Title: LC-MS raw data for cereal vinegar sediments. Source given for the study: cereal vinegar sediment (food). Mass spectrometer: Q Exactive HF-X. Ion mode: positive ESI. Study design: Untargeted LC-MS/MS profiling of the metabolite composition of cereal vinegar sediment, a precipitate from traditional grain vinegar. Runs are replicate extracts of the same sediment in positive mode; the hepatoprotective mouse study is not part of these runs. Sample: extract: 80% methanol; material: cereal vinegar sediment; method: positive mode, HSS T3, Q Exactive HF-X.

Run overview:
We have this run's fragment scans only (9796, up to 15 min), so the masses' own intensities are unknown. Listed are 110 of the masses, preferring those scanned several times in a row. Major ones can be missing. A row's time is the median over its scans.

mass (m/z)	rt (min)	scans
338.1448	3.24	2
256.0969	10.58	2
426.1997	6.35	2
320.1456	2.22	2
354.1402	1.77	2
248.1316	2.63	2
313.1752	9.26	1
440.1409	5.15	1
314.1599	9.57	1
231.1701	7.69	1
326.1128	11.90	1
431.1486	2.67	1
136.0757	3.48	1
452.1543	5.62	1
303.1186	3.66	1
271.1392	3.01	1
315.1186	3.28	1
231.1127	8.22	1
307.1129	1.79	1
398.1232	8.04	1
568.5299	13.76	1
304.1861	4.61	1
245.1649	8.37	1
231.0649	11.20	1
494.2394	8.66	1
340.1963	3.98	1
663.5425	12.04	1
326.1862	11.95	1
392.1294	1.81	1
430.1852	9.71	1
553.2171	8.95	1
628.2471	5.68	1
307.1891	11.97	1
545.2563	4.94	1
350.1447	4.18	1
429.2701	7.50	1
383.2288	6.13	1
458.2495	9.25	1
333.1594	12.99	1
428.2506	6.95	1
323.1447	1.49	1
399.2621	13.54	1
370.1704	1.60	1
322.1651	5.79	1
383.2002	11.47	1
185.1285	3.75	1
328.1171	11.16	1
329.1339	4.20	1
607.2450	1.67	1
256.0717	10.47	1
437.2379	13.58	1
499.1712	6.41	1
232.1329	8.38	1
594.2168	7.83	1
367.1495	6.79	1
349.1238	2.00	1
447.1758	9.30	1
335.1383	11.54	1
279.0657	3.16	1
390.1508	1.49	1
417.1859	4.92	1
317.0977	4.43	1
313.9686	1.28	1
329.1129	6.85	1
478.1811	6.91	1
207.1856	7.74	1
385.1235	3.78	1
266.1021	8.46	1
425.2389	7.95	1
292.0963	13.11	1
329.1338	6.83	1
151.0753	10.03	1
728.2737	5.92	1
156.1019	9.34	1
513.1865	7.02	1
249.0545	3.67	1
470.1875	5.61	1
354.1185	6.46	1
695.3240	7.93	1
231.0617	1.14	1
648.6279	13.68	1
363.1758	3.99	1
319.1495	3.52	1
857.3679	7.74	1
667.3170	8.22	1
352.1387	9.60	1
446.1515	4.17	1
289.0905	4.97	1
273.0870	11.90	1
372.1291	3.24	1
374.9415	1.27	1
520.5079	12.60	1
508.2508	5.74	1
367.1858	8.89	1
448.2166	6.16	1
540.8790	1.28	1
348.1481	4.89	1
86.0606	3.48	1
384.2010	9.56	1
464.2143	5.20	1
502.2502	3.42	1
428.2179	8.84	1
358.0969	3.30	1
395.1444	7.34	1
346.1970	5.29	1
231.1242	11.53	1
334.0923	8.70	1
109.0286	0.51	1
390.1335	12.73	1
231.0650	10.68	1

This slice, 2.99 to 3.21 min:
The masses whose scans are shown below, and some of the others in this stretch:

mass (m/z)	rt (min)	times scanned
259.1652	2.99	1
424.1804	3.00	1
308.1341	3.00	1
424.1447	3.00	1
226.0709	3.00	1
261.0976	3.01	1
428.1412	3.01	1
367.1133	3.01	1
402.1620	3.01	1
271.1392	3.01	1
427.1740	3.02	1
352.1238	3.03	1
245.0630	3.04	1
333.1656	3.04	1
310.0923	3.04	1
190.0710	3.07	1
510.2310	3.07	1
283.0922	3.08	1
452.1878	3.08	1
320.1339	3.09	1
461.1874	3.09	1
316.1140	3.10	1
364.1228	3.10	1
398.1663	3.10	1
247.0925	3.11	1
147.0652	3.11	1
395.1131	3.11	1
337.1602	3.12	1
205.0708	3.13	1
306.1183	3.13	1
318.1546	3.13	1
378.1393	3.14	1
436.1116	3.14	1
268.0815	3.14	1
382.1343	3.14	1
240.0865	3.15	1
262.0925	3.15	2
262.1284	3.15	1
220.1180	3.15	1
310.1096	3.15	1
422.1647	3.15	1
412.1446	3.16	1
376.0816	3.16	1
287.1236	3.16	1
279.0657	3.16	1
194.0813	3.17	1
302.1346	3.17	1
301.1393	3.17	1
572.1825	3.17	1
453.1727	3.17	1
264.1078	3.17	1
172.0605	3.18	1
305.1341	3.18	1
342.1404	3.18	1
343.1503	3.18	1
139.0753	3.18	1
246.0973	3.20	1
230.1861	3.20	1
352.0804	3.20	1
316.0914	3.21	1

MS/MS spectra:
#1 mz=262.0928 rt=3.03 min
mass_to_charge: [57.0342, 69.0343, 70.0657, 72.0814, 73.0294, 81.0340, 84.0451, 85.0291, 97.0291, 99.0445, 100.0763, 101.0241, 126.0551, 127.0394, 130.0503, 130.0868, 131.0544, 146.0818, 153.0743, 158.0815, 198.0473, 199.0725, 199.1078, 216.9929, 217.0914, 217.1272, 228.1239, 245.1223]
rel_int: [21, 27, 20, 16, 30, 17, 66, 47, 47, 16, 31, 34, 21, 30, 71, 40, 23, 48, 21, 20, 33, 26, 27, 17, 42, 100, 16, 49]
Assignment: Ion formula probably C10H16NO7+. This scan alone may not settle the call.
Peak assignments: 57.0342 C3H5O+; 69.0343 C4H5O+ (C6H11NO6 lost); 70.0657 C4H8N+ (C6H8O7 lost); 72.0814 C4H10N+ (C6H6O7 lost); 73.0294 C3H5O2+ (C7H11NO5 lost); 81.0340 C5H5O+ (C5H11NO6 lost); 84.0451 C4H6NO+ (C6H10O6 lost); 85.0291 C4H5O2+ (C6H11NO5 lost); 97.0291 C5H5O2+ (C5H11NO5 lost); 99.0445 C5H7O2+ (C5H9NO5 lost); 100.0763 C5H10NO+ (C5H6O6 lost); 101.0241 C4H5O3+ (C6H11NO4 lost); 126.0551 C6H8NO2+ (C4H8O5 lost); 127.0394 C6H7O3+ (C4H9NO4 lost); 130.0503 C5H8NO3+ (C5H8O4 lost); 130.0868 C6H12NO2+ (C4H4O5 lost); 146.0818 C6H12NO3+ (C4H4O4 lost); 158.0815 C7H12NO3+ (C3H4O4 lost)

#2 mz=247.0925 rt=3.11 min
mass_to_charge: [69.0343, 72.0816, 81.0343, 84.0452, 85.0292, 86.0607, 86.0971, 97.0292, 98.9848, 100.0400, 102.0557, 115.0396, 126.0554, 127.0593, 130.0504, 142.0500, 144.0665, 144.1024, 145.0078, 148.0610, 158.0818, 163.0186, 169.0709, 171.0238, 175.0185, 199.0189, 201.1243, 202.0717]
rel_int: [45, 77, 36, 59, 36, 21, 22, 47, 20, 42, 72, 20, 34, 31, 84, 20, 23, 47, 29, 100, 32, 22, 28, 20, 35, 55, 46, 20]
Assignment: C9H15N2O6+; most likely C9H14N2O6 as [M+H]+. No structure assigned. Likely class: Carboxylic acids and derivatives.
Peak assignments: 69.0343 C4H5O+ (C5H10N2O5 lost); 72.0816 C4H10N+ (C5H5NO6 lost); 81.0343 C5H5O+ (C4H10N2O5 lost); 84.0452 C4H6NO+ (C5H9NO5 lost); 85.0292 C4H5O2+ (C5H10N2O4 lost); 86.0607 C4H8NO+ (C5H7NO5 lost); 86.0971 C5H12N+ (C4H3NO6 lost); 97.0292 C5H5O2+ (C4H10N2O4 lost); 100.0400 C4H6NO2+ (C5H9NO4 lost); 102.0557 C4H8NO2+ (C5H7NO4 lost); 115.0396 C5H7O3+ (C4H8N2O3 lost); 126.0554 C6H8NO2+ (C3H7NO4 lost); 130.0504 C5H8NO3+ (C4H7NO3 lost); 142.0500 C6H8NO3+ (C3H7NO3 lost); 144.0665 C6H10NO3+ (C3H5NO3 lost); 144.1024 C7H14NO2+ (C2HNO4 lost); 148.0610 C5H10NO4+ (C4H5NO2 lost); 158.0818 C7H12NO3+ (C2H3NO3 lost); 169.0709 C5H13O6+ (C4H2N2 lost); 202.0717 C8H12NO5+ (CH3NO lost)

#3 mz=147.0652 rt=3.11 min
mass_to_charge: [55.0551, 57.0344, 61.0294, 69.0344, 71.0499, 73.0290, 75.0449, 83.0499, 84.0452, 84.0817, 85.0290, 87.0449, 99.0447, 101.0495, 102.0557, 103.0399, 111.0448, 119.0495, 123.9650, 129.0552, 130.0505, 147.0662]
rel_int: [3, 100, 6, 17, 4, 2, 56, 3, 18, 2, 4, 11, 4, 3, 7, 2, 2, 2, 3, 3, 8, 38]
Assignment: The ion is C6H11O4+.
Peak assignments: 57.0344 C3H5O+ (C3H6O3 lost); 61.0294 C2H5O2+ (C4H6O2 lost); 69.0344 C4H5O+ (C2H6O3 lost); 75.0449 C3H7O2+ (C3H4O2 lost); 87.0449 C4H7O2+ (C2H4O2 lost); 99.0447 C5H7O2+ (CH4O2 lost); 147.0662 precursor

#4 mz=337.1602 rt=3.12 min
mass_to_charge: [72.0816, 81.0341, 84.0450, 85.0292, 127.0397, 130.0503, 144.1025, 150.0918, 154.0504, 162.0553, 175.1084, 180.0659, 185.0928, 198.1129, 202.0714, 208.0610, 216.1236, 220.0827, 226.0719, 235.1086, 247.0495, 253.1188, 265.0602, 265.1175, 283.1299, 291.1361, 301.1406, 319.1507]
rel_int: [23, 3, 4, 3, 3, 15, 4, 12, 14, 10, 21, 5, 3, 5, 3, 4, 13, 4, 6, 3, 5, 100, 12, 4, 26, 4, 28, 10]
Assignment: C13H25N2O8+; most likely C13H24N2O8 as [M+H]+. No structure assigned. Likely class: Carboxylic acids and derivatives.
Peak assignments: 72.0816 C4H10N+; 84.0450 C4H6NO+; 130.0503 C5H8NO3+; 144.1025 C7H14NO2+ (C6H11NO6 lost); 150.0918 C9H12NO+; 154.0504 C7H8NO3+; 162.0553 C9H8NO2+; 175.1084 C7H15N2O3+ (C6H10O5 lost); 180.0659 C9H10NO3+; 198.1129 C10H16NO3+ (C3H9NO5 lost); 216.1236 C10H18NO4+ (C3H7NO4 lost); 226.0719 C10H12NO5+; 253.1188 C12H17N2O4+; 283.1299 C13H19N2O5+ (3 H2O lost); 301.1406 C13H21N2O6+ (2 H2O lost); 319.1507 C13H23N2O7+ (H2O lost)

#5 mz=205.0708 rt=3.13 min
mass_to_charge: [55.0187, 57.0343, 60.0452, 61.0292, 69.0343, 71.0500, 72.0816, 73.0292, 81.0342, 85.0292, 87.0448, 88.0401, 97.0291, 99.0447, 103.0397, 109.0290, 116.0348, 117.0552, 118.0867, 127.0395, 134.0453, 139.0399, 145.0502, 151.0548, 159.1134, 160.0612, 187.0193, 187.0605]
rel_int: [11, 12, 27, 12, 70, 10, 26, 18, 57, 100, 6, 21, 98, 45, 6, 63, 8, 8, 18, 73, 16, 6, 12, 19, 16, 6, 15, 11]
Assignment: The ion is C8H13O6+.
Peak assignments: 55.0187 C3H3O+ (C5H10O5 lost); 57.0343 C3H5O+ (C5H8O5 lost); 61.0292 C2H5O2+ (C6H8O4 lost); 69.0343 C4H5O+ (C4H8O5 lost); 71.0500 C4H7O+ (C4H6O5 lost); 73.0292 C3H5O2+ (C5H8O4 lost); 81.0342 C5H5O+ (C3H8O5 lost); 85.0292 C4H5O2+ (C4H8O4 lost); 87.0448 C4H7O2+ (C4H6O4 lost); 97.0291 C5H5O2+ (C3H8O4 lost); 99.0447 C5H7O2+ (C3H6O4 lost); 103.0397 C4H7O3+ (C4H6O3 lost); 109.0290 C6H5O2+; 117.0552 C5H9O3+ (C3H4O3 lost); 127.0395 C6H7O3+ (C2H6O3 lost); 139.0399 C7H7O3+; 145.0502 C6H9O4+ (C2H4O2 lost); 187.0605 C8H11O5+ (H2O lost)

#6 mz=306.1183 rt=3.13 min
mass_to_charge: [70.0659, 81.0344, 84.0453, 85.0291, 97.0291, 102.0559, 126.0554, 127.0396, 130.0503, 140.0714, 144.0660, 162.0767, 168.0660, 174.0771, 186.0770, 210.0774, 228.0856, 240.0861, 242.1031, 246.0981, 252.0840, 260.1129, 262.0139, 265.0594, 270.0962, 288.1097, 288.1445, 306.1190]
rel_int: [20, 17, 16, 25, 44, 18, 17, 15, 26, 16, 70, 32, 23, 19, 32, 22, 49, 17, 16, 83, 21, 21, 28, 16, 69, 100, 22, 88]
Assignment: The ion is C12H20NO8+.
Peak assignments: 70.0659 C4H8N+; 81.0344 C5H5O+; 84.0453 C4H6NO+; 85.0291 C4H5O2+; 97.0291 C5H5O2+; 102.0559 C4H8NO2+; 126.0554 C6H8NO2+ (C6H12O6 lost); 127.0396 C6H7O3+ (C6H13NO5 lost); 130.0503 C5H8NO3+ (C7H12O5 lost); 140.0714 C7H10NO2+ (C5H10O6 lost); 144.0660 C6H10NO3+ (C6H10O5 lost); 162.0767 C6H12NO4+ (C6H8O4 lost); 168.0660 C8H10NO3+ (C4H10O5 lost); 174.0771 C7H12NO4+ (C5H8O4 lost); 186.0770 C8H12NO4+ (C4H8O4 lost); 210.0774 C10H12NO4+; 242.1031 C11H16NO5+ (CH2O2 + H2O lost); 246.0981 C10H16NO6+ (C2H4O2 lost); 288.1097 C12H18NO7+ (H2O lost); 306.1190 precursor

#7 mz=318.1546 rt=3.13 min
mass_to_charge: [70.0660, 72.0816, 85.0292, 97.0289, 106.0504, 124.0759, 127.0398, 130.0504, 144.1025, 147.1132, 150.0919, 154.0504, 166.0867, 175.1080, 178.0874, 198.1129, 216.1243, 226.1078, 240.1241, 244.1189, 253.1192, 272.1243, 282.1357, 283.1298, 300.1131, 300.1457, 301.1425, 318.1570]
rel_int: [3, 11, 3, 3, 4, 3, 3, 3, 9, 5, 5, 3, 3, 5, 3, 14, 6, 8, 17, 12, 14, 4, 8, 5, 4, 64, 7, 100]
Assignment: C14H24NO7+; most likely C14H23NO7 as [M+H]+. No structure assigned.
Peak assignments: 70.0660 C4H8N+; 72.0816 C4H10N+; 85.0292 C4H5O2+; 97.0289 C5H5O2+; 106.0504 C3H8NO3+; 124.0759 C7H10NO+ (C7H14O6 lost); 127.0398 C6H7O3+ (C8H17NO4 lost); 130.0504 C5H8NO3+ (C9H16O4 lost); 144.1025 C7H14NO2+ (C7H10O5 lost); 150.0919 C9H12NO+ (C5H12O6 lost); 154.0504 C7H8NO3+ (C7H16O4 lost); 166.0867 C9H12NO2+ (C5H12O5 lost); 198.1129 C10H16NO3+ (C4H8O4 lost); 216.1243 C10H18NO4+ (C4H6O3 lost); 226.1078 C11H16NO4+ (C3H8O3 lost); 240.1241 C12H18NO4+ (C2H6O3 lost); 244.1189 C11H18NO5+ (C3H6O2 lost); 282.1357 C14H20NO5+ (2 H2O lost); 300.1457 C14H22NO6+ (H2O lost); 318.1570 precursor

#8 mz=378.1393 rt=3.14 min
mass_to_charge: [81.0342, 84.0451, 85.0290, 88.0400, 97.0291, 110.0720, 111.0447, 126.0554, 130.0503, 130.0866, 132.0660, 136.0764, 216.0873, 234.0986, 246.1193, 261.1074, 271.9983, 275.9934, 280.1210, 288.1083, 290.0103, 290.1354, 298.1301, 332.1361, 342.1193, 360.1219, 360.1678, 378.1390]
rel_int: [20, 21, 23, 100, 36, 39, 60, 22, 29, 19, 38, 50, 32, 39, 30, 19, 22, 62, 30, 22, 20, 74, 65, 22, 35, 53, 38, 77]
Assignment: The ion is C15H24NO10+.
Peak assignments: 81.0342 C5H5O+; 84.0451 C4H6NO+; 85.0290 C4H5O2+; 88.0400 C3H6NO2+; 97.0291 C5H5O2+; 111.0447 C6H7O2+; 126.0554 C6H8NO2+; 130.0503 C5H8NO3+; 130.0866 C6H12NO2+; 132.0660 C5H10NO3+; 136.0764 C8H10NO+; 216.0873 C9H14NO5+ (C6H10O5 lost); 234.0986 C9H16NO6+ (C6H8O4 lost); 288.1083 C12H18NO7+ (C3H6O3 lost); 298.1301 C14H20NO6+ (CH4O4 lost); 332.1361 C14H22NO8+ (CH2O2 lost); 342.1193 C15H20NO8+ (2 H2O lost); 378.1390 precursor

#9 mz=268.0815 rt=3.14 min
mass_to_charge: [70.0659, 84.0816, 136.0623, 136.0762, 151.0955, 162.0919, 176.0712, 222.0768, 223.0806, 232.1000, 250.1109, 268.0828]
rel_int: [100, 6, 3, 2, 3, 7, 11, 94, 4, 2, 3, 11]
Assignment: C12H14NO6+; most likely C12H13NO6 as [M+H]+. No structure assigned.
Peak assignments: 70.0659 C4H8N+ (C8H6O6 lost); 84.0816 C5H10N+ (C7H4O6 lost); 162.0919 C10H12NO+ (C2H2O5 lost); 176.0712 C10H10NO2+ (C2H4O4 lost); 222.0768 C11H12NO4+ (CH2O2 lost); 268.0828 precursor

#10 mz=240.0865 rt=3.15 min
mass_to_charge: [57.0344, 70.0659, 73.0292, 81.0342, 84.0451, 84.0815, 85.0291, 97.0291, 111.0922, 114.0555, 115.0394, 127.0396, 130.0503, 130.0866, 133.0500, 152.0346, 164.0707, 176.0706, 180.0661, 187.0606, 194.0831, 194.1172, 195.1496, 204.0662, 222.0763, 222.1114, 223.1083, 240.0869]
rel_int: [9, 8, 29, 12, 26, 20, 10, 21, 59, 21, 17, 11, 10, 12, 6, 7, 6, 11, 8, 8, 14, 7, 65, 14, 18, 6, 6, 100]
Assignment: Ion formula probably C11H14NO5+.
Peak assignments: 57.0344 C3H5O+ (C8H9NO4 lost); 70.0659 C4H8N+ (C7H6O5 lost); 73.0292 C3H5O2+ (C8H9NO3 lost); 81.0342 C5H5O+ (C6H9NO4 lost); 84.0451 C4H6NO+ (C7H8O4 lost); 84.0815 C5H10N+ (C6H4O5 lost); 85.0291 C4H5O2+ (C7H9NO3 lost); 97.0291 C5H5O2+ (C6H9NO3 lost); 114.0555 C5H8NO2+ (C6H6O3 lost); 115.0394 C5H7O3+ (C6H7NO2 lost); 127.0396 C6H7O3+ (C5H7NO2 lost); 130.0503 C5H8NO3+ (C6H6O2 lost); 133.0500 C5H9O4+ (C6H5NO lost); 152.0346 C7H6NO3+ (C4H8O2 lost); 164.0707 C9H10NO2+ (C2H4O3 lost); 176.0706 C10H10NO2+ (CH2O2 + H2O lost); 180.0661 C9H10NO3+ (C2H4O2 lost); 187.0606 C8H11O5+ (C3H3N lost); 204.0662 C11H10NO3+ (2 H2O lost); 222.0763 C11H12NO4+ (H2O lost); 240.0869 precursor

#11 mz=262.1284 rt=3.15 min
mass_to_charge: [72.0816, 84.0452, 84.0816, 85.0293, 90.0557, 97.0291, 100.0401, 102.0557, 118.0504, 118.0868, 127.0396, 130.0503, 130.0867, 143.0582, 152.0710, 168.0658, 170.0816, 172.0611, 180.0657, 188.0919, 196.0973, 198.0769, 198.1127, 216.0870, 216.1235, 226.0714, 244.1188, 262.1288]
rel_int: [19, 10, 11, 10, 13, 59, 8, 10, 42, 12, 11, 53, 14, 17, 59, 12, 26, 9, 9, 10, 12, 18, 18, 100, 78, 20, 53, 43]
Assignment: The ion is C11H20NO6+. Likely class: Carboxylic acids and derivatives.
Peak assignments: 72.0816 C4H10N+ (C7H10O6 lost); 84.0452 C4H6NO+ (C7H14O5 lost); 84.0816 C5H10N+ (C6H10O6 lost); 85.0293 C4H5O2+ (C7H15NO4 lost); 90.0557 C3H8NO2+ (C8H12O4 lost); 97.0291 C5H5O2+ (C6H15NO4 lost); 100.0401 C4H6NO2+ (C7H14O4 lost); 102.0557 C4H8NO2+ (C7H12O4 lost); 118.0504 C4H8NO3+ (C7H12O3 lost); 118.0868 C5H12NO2+ (C6H8O4 lost); 127.0396 C6H7O3+ (C5H13NO3 lost); 130.0503 C5H8NO3+ (C6H12O3 lost); 130.0867 C6H12NO2+ (C5H8O4 lost); 152.0710 C8H10NO2+; 168.0658 C8H10NO3+; 170.0816 C8H12NO3+ (C3H8O3 lost); 172.0611 C7H10NO4+ (C4H10O2 lost); 180.0657 C9H10NO3+; 188.0919 C8H14NO4+ (C3H6O2 lost); 196.0973 C10H14NO3+; 198.0769 C9H12NO4+; 198.1127 C10H16NO3+ (CH2O2 + H2O lost); 216.0870 C9H14NO5+ (C2H6O lost); 216.1235 C10H18NO4+ (CH2O2 lost); 244.1188 C11H18NO5+ (H2O lost); 262.1288 precursor

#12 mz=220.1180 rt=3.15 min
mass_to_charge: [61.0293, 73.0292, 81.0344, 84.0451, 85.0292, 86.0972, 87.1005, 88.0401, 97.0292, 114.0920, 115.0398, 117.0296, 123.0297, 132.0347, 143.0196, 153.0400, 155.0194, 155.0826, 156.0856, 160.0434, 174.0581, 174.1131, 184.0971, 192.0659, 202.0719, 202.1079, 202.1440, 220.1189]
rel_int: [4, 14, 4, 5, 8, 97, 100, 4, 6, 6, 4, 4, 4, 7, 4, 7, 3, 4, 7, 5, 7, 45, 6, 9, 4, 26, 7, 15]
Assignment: C9H18NO5+; most likely C9H17NO5 as [M+H]+. No structure assigned. Likely class: Carboxylic acids and derivatives.
Peak assignments: 61.0293 C2H5O2+ (C7H13NO3 lost); 73.0292 C3H5O2+ (C6H13NO3 lost); 84.0451 C4H6NO+ (C5H12O4 lost); 85.0292 C4H5O2+ (C5H13NO3 lost); 86.0972 C5H12N+ (C4H6O5 lost); 88.0401 C3H6NO2+ (C6H12O3 lost); 97.0292 C5H5O2+; 114.0920 C6H12NO+ (C3H6O4 lost); 123.0297 C3H7O5+ (C6H11N lost); 174.1131 C8H16NO3+ (CH2O2 lost); 184.0971 C9H14NO3+ (2 H2O lost); 202.1079 C9H16NO4+ (H2O lost); 220.1189 precursor

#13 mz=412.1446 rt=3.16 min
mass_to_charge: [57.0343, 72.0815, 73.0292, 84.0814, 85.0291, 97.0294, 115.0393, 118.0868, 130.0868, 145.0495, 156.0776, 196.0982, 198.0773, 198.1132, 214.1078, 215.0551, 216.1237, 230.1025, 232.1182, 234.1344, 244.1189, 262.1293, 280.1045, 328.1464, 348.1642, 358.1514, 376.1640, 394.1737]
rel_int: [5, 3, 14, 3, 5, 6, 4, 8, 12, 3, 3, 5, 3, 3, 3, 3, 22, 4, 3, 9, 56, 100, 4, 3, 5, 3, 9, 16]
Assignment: Ion formula probably C15H26NO12+.
Peak assignments: 57.0343 C3H5O+; 73.0292 C3H5O2+; 85.0291 C4H5O2+; 97.0294 C5H5O2+; 115.0393 C5H7O3+; 118.0868 C5H12NO2+; 130.0868 C6H12NO2+; 196.0982 C10H14NO3+; 216.1237 C10H18NO4+ (C5H8O8 lost); 234.1344 C10H20NO5+ (C5H6O7 lost); 244.1189 C11H18NO5+ (C4H8O7 lost); 262.1293 C11H20NO6+ (C4H6O6 lost); 280.1045 C10H18NO8+ (C5H8O4 lost)

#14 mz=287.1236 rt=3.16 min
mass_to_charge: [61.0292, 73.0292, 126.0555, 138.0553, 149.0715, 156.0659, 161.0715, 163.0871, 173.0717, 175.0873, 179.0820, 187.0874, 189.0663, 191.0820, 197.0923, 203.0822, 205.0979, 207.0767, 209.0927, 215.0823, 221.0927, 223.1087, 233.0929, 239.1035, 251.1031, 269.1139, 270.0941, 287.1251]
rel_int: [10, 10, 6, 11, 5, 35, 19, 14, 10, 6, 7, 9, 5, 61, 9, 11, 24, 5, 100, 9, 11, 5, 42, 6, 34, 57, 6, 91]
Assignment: The ion is C12H19N2O6+.
Peak assignments: 61.0292 C2H5O2+; 73.0292 C3H5O2+; 126.0555 C6H8NO2+ (C6H11NO4 lost); 138.0553 C7H8NO2+ (C5H11NO4 lost); 149.0715 C8H9N2O+ (C4H10O5 lost); 156.0659 C7H10NO3+ (C5H9NO3 lost); 161.0715 C9H9N2O+; 163.0871 C9H11N2O+ (C3H8O5 lost); 173.0717 C10H9N2O+; 175.0873 C10H11N2O+; 179.0820 C9H11N2O2+ (C3H8O4 lost); 187.0874 C11H11N2O+; 189.0663 C10H9N2O2+; 191.0820 C10H11N2O2+; 197.0923 C9H13N2O3+ (C3H6O3 lost); 203.0822 C11H11N2O2+; 205.0979 C11H13N2O2+; 207.0767 C10H11N2O3+; 209.0927 C10H13N2O3+ (C2H6O3 lost); 215.0823 C12H11N2O2+; 221.0927 C11H13N2O3+; 223.1087 C11H15N2O3+ (CH2O2 + H2O lost); 233.0929 C12H13N2O3+ (3 H2O lost); 239.1035 C11H15N2O4+ (CH4O2 lost); 251.1031 C12H15N2O4+ (2 H2O lost); 269.1139 C12H17N2O5+ (H2O lost); 287.1251 precursor

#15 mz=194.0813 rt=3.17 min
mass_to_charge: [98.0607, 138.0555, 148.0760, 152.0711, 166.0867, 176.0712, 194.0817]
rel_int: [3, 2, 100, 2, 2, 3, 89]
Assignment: The ion is C10H12NO3+.
Peak assignments: 148.0760 C9H10NO+ (CH2O2 lost); 194.0817 precursor

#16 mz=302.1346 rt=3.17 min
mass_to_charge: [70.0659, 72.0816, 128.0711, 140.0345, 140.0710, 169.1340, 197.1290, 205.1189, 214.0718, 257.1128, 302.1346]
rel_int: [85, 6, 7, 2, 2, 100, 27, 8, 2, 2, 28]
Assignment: Ion formula probably C12H20N3O6+.
Peak assignments: 70.0659 C4H8N+; 72.0816 C4H10N+; 128.0711 C6H10NO2+ (C6H10N2O4 lost); 169.1340 C9H17N2O+ (C3H3NO5 lost); 197.1290 C10H17N2O2+ (C2H3NO4 lost); 205.1189 C8H17N2O4+ (C4H3NO2 lost); 302.1346 precursor

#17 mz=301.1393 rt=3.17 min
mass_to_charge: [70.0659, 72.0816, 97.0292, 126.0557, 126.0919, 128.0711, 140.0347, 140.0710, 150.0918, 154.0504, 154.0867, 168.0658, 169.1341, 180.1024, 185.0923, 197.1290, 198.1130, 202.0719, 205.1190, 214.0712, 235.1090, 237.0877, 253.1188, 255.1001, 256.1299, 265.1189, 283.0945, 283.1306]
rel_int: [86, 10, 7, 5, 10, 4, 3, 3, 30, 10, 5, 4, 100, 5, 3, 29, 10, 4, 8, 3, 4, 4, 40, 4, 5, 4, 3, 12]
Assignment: The ion is C13H21N2O6+.
Peak assignments: 70.0659 C4H8N+; 72.0816 C4H10N+; 97.0292 C5H5O2+; 126.0557 C6H8NO2+ (C7H13NO4 lost); 126.0919 C7H12NO+ (C6H9NO5 lost); 150.0918 C9H12NO+ (C4H9NO5 lost); 154.0504 C7H8NO3+ (C6H13NO3 lost); 154.0867 C8H12NO2+ (C5H9NO4 lost); 169.1341 C9H17N2O+ (C4H4O5 lost); 180.1024 C10H14NO2+ (C3H7NO4 lost); 197.1290 C10H17N2O2+ (C3H4O4 lost); 198.1130 C10H16NO3+ (C3H5NO3 lost); 202.0719 C8H12NO5+ (C5H9NO lost); 205.1190 C8H17N2O4+ (C5H4O2 lost); 235.1090 C12H15N2O3+; 253.1188 C12H17N2O4+ (CH4O2 lost); 283.1306 C13H19N2O5+ (H2O lost)

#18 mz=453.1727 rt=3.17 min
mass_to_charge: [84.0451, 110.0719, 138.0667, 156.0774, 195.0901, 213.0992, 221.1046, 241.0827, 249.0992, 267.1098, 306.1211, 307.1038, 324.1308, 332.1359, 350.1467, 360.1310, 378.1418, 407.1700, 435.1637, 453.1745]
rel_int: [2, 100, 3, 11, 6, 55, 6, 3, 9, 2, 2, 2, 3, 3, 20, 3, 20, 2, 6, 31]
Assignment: C18H25N6O8+; most likely C18H24N6O8 as [M+H]+. No structure assigned. Likely class: Polypeptides.
Peak assignments: 110.0719 C5H8N3+; 156.0774 C6H10N3O2+; 213.0992 C8H13N4O3+; 221.1046 C10H13N4O2+; 249.0992 C11H13N4O3+; 350.1467 C15H20N5O5+ (C3H5NO3 lost); 378.1418 C16H20N5O6+ (C2H5NO2 lost); 435.1637 C18H23N6O7+ (H2O lost); 453.1745 precursor
Structure candidates, most likely first: O=C(O)CCC(NC(=O)C1CCC(=O)N1)C(=O)NC(Cc1cnc[nH]1)C(=O)NCC(=O)O as [M+H]+ (in silico): 0.17; NC(CCC(=O)O)C(=O)NC(CCC(=O)O)C(=O)NC(Cc1cnc[nH]1)C(=O)NCC(=O)O as [M+H-H2O]+ (in silico): 0.03; not listed: 0.80

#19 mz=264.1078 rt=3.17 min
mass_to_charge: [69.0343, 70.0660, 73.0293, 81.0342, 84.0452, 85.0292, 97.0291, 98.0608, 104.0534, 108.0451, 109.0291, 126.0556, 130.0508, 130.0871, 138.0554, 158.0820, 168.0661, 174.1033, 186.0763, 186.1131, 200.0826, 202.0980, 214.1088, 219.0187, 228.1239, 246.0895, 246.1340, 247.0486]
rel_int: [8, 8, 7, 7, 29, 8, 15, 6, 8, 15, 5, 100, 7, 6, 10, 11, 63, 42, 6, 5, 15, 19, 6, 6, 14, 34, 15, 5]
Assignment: C10H18NO7+; most likely C10H17NO7 as [M+H]+. No structure assigned.
Peak assignments: 69.0343 C4H5O+ (C6H13NO6 lost); 70.0660 C4H8N+ (C6H10O7 lost); 73.0293 C3H5O2+ (C7H13NO5 lost); 81.0342 C5H5O+ (C5H13NO6 lost); 84.0452 C4H6NO+ (C6H12O6 lost); 85.0292 C4H5O2+ (C6H13NO5 lost); 97.0291 C5H5O2+ (C5H13NO5 lost); 98.0608 C5H8NO+ (C5H10O6 lost); 108.0451 C6H6NO+; 109.0291 C6H5O2+; 126.0556 C6H8NO2+ (C4H10O5 lost); 130.0508 C5H8NO3+ (C5H10O4 lost); 130.0871 C6H12NO2+ (C4H6O5 lost); 138.0554 C7H8NO2+; 158.0820 C7H12NO3+ (C3H6O4 lost); 168.0661 C8H10NO3+; 186.0763 C8H12NO4+ (C2H6O3 lost); 186.1131 C9H16NO3+ (CH2O4 lost)

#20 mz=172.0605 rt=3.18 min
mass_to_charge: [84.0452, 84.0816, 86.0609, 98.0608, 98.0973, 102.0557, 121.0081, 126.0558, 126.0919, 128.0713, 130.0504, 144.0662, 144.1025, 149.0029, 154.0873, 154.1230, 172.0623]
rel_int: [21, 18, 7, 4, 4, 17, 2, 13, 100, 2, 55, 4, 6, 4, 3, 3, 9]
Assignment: The ion is C7H10NO4+. Another ion of the same compound would help confirm this.
Peak assignments: 84.0452 C4H6NO+ (C3H4O3 lost); 84.0816 C5H10N+ (C2O4 lost); 86.0609 C4H8NO+ (C3H2O3 lost); 102.0557 C4H8NO2+ (C3H2O2 lost); 126.0558 C6H8NO2+ (CH2O2 lost); 130.0504 C5H8NO3+ (C2H2O lost); 172.0623 precursor

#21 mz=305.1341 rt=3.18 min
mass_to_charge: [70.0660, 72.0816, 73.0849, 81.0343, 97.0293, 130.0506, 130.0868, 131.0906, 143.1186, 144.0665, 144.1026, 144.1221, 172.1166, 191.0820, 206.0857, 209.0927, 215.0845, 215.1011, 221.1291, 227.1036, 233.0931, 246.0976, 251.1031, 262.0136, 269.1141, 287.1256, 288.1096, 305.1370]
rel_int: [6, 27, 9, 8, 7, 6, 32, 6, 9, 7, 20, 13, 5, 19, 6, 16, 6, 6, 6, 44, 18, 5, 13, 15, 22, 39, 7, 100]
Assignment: The ion is C12H21N2O7+. Another ion of the same compound would help confirm this.
Peak assignments: 70.0660 C4H8N+; 72.0816 C4H10N+; 81.0343 C5H5O+; 97.0293 C5H5O2+; 130.0506 C5H8NO3+ (C7H13NO4 lost); 130.0868 C6H12NO2+ (C6H9NO5 lost); 143.1186 C7H15N2O+ (C5H6O6 lost); 144.0665 C6H10NO3+ (C6H11NO4 lost); 144.1026 C7H14NO2+ (C5H7NO5 lost); 191.0820 C10H11N2O2+; 209.0927 C10H13N2O3+; 227.1036 C10H15N2O4+ (C2H6O3 lost); 233.0931 C12H13N2O3+; 246.0976 C10H16NO6+ (C2H5NO lost); 251.1031 C12H15N2O4+ (3 H2O lost); 269.1141 C12H17N2O5+ (2 H2O lost); 287.1256 C12H19N2O6+ (H2O lost); 288.1096 C12H18NO7+ (NH3 lost); 305.1370 precursor

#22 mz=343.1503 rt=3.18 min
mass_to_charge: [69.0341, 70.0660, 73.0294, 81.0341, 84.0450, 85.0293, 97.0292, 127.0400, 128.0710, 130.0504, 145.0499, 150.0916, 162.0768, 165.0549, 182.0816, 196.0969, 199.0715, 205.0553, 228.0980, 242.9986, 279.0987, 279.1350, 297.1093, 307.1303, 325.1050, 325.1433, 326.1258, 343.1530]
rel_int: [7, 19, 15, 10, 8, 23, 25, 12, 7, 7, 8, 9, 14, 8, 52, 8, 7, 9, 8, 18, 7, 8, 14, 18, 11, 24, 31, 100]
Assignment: The ion is C15H23N2O7+.
Peak assignments: 69.0341 C4H5O+; 70.0660 C4H8N+; 73.0294 C3H5O2+; 81.0341 C5H5O+; 84.0450 C4H6NO+; 85.0293 C4H5O2+; 97.0292 C5H5O2+; 127.0400 C6H7O3+; 128.0710 C6H10NO2+; 130.0504 C5H8NO3+; 145.0499 C6H9O4+ (C9H14N2O3 lost); 150.0916 C9H12NO+ (C6H11NO6 lost); 162.0768 C6H12NO4+ (C9H11NO3 lost); 165.0549 C9H9O3+ (C6H14N2O4 lost); 182.0816 C9H12NO3+ (C6H11NO4 lost); 196.0969 C10H14NO3+ (C5H9NO4 lost); 199.0715 C8H11N2O4+ (C7H12O3 lost); 279.0987 C13H15N2O5+; 279.1350 C14H19N2O4+ (CH2O2 + H2O lost); 297.1093 C13H17N2O6+ (C2H6O lost); 307.1303 C15H19N2O5+ (2 H2O lost); 326.1258 C15H20NO7+ (NH3 lost); 343.1530 precursor

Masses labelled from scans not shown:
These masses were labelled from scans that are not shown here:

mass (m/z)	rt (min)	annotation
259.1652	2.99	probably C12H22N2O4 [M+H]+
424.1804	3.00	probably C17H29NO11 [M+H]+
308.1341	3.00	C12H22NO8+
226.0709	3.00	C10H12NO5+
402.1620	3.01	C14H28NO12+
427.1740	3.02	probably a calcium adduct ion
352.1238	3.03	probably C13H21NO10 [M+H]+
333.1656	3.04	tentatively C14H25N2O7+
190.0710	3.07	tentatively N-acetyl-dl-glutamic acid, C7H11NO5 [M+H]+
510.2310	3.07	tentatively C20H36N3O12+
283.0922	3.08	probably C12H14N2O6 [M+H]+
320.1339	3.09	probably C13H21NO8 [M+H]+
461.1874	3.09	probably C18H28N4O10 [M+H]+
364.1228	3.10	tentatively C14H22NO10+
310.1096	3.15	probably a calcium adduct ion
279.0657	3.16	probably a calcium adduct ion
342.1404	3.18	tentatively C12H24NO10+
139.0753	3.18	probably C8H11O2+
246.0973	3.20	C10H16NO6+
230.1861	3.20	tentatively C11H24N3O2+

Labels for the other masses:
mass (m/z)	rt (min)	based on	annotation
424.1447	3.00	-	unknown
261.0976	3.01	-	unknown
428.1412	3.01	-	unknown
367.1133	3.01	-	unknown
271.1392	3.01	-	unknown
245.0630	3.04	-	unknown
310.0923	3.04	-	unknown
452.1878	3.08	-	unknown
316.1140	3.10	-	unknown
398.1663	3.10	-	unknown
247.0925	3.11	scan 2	probably C9H14N2O6 [M+H]+
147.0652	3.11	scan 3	C6H11O4+
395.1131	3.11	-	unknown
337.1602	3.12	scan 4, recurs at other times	probably C13H24N2O8 [M+H]+ (perhaps background, or a peak's tail)
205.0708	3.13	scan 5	C8H13O6+
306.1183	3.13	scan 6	C12H20NO8+
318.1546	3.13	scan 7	probably C14H23NO7 [M+H]+
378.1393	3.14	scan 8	C15H24NO10+
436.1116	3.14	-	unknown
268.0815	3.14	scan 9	probably C12H13NO6 [M+H]+
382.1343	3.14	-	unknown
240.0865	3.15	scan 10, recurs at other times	tentatively C11H14NO5+ (perhaps background, or a peak's tail)
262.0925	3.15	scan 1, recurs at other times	tentatively C10H16NO7+ (perhaps background, or a peak's tail)
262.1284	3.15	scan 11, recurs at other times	C11H20NO6+ (perhaps background, or a peak's tail)
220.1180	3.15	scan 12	probably C9H17NO5 [M+H]+
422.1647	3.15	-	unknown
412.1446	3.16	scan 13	tentatively C15H26NO12+
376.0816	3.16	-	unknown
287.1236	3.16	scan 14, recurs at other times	C12H19N2O6+ (perhaps background, or a peak's tail)
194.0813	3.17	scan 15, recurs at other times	C10H12NO3+ (perhaps background, or a peak's tail)
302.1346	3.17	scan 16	tentatively C12H20N3O6+
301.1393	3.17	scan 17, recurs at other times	C13H21N2O6+ (perhaps background, or a peak's tail)
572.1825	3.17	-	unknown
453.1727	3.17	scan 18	probably C18H24N6O8 [M+H]+
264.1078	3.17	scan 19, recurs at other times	probably C10H17NO7 [M+H]+ (perhaps background, or a peak's tail)
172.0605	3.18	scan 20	probably C7H10NO4+
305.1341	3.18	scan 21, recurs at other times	probably C12H21N2O7+ (perhaps background, or a peak's tail)
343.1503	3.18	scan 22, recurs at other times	C15H23N2O7+ (perhaps background, or a peak's tail)
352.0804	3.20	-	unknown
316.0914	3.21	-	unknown